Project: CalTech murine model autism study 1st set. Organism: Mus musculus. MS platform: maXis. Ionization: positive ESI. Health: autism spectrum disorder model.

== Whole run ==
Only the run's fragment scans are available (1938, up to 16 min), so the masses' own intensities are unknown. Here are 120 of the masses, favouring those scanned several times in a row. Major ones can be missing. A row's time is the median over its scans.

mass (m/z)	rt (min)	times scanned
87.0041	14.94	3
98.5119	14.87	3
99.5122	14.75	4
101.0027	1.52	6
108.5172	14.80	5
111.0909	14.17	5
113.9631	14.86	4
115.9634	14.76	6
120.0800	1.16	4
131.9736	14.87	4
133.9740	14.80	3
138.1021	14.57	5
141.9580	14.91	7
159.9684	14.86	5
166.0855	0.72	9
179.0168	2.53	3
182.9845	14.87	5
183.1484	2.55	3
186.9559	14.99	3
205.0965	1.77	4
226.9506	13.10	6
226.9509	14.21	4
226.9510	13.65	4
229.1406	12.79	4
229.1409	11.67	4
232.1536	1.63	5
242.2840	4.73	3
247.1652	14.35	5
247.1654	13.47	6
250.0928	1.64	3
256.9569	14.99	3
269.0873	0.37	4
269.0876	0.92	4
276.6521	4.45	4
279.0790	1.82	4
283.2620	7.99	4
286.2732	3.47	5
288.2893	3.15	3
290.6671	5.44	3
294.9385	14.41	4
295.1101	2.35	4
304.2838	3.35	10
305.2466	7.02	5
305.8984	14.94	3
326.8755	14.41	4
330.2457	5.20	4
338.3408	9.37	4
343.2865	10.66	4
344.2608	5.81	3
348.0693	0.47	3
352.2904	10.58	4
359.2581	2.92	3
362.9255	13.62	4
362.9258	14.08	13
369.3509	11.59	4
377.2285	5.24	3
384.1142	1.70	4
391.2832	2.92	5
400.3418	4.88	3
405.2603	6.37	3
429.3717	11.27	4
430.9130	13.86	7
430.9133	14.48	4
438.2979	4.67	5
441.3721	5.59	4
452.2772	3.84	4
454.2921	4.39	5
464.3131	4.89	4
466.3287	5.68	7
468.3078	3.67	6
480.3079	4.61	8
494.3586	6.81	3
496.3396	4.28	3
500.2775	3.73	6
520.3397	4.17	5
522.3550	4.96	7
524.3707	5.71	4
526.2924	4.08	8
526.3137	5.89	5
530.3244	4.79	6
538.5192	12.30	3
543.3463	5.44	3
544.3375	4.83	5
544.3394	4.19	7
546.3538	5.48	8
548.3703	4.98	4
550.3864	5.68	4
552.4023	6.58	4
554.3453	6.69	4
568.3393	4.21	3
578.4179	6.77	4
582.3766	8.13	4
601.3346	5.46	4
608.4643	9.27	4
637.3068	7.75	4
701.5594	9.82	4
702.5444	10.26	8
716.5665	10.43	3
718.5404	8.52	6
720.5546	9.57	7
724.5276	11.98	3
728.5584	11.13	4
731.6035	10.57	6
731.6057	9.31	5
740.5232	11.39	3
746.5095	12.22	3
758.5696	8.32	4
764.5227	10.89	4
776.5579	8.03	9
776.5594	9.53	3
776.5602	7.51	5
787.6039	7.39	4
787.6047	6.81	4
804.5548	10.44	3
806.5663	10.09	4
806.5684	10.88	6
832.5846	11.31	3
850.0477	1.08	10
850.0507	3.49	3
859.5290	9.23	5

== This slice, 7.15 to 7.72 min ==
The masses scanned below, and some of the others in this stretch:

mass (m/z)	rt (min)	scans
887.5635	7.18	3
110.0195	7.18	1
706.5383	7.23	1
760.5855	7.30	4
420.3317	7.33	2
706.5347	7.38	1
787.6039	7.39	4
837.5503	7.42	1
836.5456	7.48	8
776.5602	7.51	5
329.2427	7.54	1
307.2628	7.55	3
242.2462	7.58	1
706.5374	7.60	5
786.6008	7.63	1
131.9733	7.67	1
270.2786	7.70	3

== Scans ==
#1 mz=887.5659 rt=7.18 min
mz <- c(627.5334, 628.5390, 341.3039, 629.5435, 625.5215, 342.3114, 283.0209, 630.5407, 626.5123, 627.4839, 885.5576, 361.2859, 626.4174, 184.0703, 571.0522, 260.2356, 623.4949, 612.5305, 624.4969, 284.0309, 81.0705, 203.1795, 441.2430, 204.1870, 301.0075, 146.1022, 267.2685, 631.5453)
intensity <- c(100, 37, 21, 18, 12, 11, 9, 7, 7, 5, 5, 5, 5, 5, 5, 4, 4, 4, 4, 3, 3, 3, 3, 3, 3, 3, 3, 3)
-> Likely formula C47H83O13P ([M+H]+, ion C47H84O13P+). Confidence 0.93. Class: Glycerophospholipids.
Annotated peaks:
- 341.3039: C21H41O3+
- 625.5215: C41H69O4+
- 627.5334: C41H71O4+

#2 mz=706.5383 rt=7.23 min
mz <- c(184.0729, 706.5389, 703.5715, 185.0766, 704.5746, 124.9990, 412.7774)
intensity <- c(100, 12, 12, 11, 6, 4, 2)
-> phosphatidylcholine; PC 30:0; C38H76NO8P; [M+H]+.
Annotated peaks:
- 124.9990: C2H6O4P+
- 184.0729: C5H15NO4P+
- 706.5389: C38H77NO8P+ (precursor)

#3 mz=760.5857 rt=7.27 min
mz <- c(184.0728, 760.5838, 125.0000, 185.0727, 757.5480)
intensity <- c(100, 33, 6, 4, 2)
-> phosphatidylcholine; PC 34:1; C42H82NO8P; [M+H]+.
Annotated peaks:
- 125.0000: C2H6O4P+
- 184.0728: C5H15NO4P+
- 760.5838: C42H83NO8P+ (precursor)

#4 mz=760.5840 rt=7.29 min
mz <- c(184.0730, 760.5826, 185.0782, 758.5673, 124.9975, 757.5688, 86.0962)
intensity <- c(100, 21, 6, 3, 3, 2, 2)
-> PC 34:1, C42H82NO8P, [M+H]+; phosphatidylcholine by its class-specific fragments.
Annotated peaks:
- 184.0730: C5H15NO4P+
- 760.5826: C42H83NO8P+ (precursor)

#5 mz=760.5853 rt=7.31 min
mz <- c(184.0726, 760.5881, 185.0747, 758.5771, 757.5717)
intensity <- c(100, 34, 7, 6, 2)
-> Lipid: PC 34:1 (C42H82NO8P, [M+H]+).
Annotated peaks:
- 184.0726: C5H15NO4P+
- 760.5881: C42H83NO8P+ (precursor)

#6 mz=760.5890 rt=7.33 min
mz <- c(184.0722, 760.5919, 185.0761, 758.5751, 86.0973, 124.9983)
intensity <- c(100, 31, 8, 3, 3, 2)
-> Likely formula C42H82NO8P ([M+H]+, ion C42H83NO8P+). Confidence 0.98. Class: Glycerophospholipids.
Annotated peaks:
- 184.0722: C5H15NO4P+

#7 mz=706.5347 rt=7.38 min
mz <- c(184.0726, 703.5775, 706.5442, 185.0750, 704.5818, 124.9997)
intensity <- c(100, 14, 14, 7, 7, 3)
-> Level 3: PC 30:0 | C38H76NO8P | [M+H]+.
Annotated peaks:
- 184.0726: C5H15NO4P+
- 706.5442: C38H77NO8P+ (precursor)

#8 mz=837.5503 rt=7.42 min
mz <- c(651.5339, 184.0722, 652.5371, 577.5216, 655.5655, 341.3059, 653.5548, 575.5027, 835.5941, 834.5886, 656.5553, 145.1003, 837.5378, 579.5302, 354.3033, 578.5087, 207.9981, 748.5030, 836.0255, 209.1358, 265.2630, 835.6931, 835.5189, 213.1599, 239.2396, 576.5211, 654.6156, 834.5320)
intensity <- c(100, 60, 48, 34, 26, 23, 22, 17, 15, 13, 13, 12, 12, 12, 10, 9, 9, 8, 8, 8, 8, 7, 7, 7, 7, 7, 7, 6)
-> Likely the lipid PS 40:6 (C46H78NO10P, [M+H]+). The selected precursor is its M+1 isotope peak. Confidence 0.83.

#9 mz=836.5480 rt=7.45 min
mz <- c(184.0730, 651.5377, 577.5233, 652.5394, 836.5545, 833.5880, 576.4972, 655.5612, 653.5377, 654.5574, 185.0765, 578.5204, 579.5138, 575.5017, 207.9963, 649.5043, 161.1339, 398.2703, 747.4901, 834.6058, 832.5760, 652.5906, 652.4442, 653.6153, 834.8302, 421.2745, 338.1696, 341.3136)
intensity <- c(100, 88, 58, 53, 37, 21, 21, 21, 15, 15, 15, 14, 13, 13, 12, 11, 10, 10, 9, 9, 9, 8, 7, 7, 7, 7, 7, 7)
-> Likely formula C46H78NO10P ([M+H]+, ion C46H79NO10P+). Confidence 0.90. Class: Glycerophospholipids.
Annotated peaks:
- 184.0730: C5H15NO4P+
- 338.1696: C14H29NO6P+
- 398.2703: C25H36NO3+
- 421.2745: C28H37O3+
- 575.5017: C37H67O4+
- 576.4972: C36H66NO4+
- 577.5233: C40H67NO+•
- 652.5394: C39H75NO4P+ (C7H4O6 lost)
- 655.5612: C43H75O4+ (C3H4NO6P lost)
- 747.4901: C43H72O8P+ (C3H7NO2 lost)

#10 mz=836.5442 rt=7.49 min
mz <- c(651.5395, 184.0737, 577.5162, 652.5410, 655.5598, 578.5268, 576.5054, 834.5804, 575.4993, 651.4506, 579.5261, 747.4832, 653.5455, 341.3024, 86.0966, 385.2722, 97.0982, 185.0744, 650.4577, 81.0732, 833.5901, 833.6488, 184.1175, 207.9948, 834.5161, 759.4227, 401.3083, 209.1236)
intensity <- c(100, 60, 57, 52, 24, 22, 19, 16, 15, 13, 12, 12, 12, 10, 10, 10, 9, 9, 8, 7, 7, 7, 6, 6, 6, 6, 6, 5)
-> Lipid: PS 40:6 (C46H78NO10P, [M+H]+).
Annotated peaks:
- 341.3024: C21H41O3+
- 575.4993: C37H67O4+
- 576.5054: C33H71NO4P+
- 577.5162: C37H69O4+
- 651.4506: C40H61NO6+•
- 652.5410: C39H75NO4P+ (C7H4O6 lost)
- 747.4832: C42H70NO8P+•

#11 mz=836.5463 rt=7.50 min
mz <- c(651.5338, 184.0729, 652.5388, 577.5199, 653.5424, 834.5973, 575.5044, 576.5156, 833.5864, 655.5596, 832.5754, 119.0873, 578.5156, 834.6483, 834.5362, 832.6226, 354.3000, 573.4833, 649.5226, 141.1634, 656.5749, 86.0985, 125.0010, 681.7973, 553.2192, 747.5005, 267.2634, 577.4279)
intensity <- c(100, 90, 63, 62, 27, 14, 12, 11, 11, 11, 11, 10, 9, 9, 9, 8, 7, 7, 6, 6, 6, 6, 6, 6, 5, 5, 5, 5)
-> phosphatidylserine; PS 40:6; C46H78NO10P; [M+H]+. Sum composition; the individual chains are not resolved.
Annotated peaks:
- 141.1634: C10H21+
- 354.3000: C21H40NO3+
- 553.2192: C27H38O10P+
- 573.4833: C37H65O4+
- 578.5156: C36H68NO4+

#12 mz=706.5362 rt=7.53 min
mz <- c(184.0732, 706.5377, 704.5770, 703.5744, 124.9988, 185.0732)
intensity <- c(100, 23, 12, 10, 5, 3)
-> phosphatidylcholine; PC 30:0; C38H76NO8P; [M+H]+.
Annotated peaks:
- 124.9988: C2H6O4P+
- 184.0732: C5H15NO4P+
- 706.5377: C38H77NO8P+ (precursor)

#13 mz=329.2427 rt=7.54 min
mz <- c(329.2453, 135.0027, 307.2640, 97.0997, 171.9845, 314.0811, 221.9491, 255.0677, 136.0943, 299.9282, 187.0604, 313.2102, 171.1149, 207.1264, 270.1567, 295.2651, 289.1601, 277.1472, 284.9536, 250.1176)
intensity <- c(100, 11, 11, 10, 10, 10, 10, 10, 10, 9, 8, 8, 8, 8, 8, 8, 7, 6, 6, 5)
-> Ion formula probably C20H34NaO2+. A better scan would help confirm this.

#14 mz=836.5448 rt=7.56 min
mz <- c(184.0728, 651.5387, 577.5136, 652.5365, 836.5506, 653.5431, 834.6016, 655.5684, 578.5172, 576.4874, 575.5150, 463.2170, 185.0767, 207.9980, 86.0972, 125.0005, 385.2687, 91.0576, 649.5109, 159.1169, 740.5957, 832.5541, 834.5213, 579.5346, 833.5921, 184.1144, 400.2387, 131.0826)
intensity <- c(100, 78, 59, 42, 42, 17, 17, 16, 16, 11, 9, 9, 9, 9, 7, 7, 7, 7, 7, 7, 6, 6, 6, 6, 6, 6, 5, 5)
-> Fragments are those of a phosphatidylserine. Mass fits PS 40:6, C46H78NO10P, as [M+H]+.
Annotated peaks:
- 159.1169: C12H15+
- 385.2687: C18H42O6P+
- 577.5136: C37H69O4+
- 579.5346: C37H71O4+
- 655.5684: C43H75O4+ (C3H4NO6P lost)
- 836.5506: C46H79NO10P+ (precursor)

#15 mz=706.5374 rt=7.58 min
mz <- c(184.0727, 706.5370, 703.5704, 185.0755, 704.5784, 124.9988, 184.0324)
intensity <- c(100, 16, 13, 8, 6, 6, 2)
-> Level 3: PC 30:0 | C38H76NO8P | [M+H]+.
Annotated peaks:
- 124.9988: C2H6O4P+
- 184.0727: C5H15NO4P+
- 706.5370: C38H77NO8P+ (precursor)

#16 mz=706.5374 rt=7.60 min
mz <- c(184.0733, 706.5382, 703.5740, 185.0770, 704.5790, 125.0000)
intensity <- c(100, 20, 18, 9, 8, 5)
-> [M+H]+ of PC 30:0, C38H76NO8P (rule-based lipid annotation).
Annotated peaks:
- 125.0000: C2H6O4P+
- 184.0733: C5H15NO4P+
- 706.5382: C38H77NO8P+ (precursor)

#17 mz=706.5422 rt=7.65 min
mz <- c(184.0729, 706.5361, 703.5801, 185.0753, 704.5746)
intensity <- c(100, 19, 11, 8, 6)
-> Likely formula C38H76NO8P ([M+H]+, ion C38H77NO8P+). Confidence 1.00. Class: Glycerophospholipids.
Annotated peaks:
- 184.0729: C5H15NO4P+
- 706.5361: C38H77NO8P+ (precursor)

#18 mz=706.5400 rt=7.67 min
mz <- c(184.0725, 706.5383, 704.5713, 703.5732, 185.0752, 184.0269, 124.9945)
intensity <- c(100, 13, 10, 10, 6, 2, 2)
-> Level 3: PC 30:0 | C38H76NO8P | [M+H]+.
Annotated peaks:
- 184.0725: C5H15NO4P+
- 706.5383: C38H77NO8P+ (precursor)

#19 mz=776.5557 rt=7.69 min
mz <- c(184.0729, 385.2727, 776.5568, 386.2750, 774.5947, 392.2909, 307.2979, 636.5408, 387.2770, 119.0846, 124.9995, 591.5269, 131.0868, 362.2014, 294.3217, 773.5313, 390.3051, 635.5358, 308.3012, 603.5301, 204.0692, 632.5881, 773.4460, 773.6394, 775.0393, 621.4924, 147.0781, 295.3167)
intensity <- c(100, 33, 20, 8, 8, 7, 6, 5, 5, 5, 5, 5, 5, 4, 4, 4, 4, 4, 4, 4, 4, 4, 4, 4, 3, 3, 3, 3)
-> Ion formula C45H79NO7P+; adduct and structure open. Confidence 1.00. Class: Glycerophospholipids.
Annotated peaks:
- 119.0846: C9H11+
- 124.9995: C2H6O4P+
- 184.0729: C5H15NO4P+
- 307.2979: C21H39O+
- 776.5568: C45H79NO7P+ (precursor)

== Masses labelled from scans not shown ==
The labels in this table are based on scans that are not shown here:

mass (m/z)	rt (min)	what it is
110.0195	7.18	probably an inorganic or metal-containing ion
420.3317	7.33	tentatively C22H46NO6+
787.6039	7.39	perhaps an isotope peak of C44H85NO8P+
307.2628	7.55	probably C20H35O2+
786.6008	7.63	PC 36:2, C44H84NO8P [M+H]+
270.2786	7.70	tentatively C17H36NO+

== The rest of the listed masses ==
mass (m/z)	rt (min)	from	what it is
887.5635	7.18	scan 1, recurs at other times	probably C47H83O13P [M+H]+ (perhaps background, or a peak's tail)
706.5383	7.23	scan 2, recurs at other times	PC 30:0, C38H76NO8P [M+H]+ (perhaps background, or a peak's tail)
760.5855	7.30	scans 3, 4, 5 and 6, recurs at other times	PC 34:1, C42H82NO8P [M+H]+ (perhaps background, or a peak's tail)
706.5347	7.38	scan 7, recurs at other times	PC 30:0, C38H76NO8P [M+H]+ (perhaps background, or a peak's tail)
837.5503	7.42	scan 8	perhaps an isotope peak of C46H79NO10P+
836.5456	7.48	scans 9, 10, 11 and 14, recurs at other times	PS 40:6, C46H78NO10P [M+H]+ (perhaps background, or a peak's tail)
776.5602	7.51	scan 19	C45H79NO7P+
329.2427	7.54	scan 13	tentatively C20H34NaO2+
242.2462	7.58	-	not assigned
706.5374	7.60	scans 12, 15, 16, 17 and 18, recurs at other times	PC 30:0, C38H76NO8P [M+H]+ (perhaps background, or a peak's tail)
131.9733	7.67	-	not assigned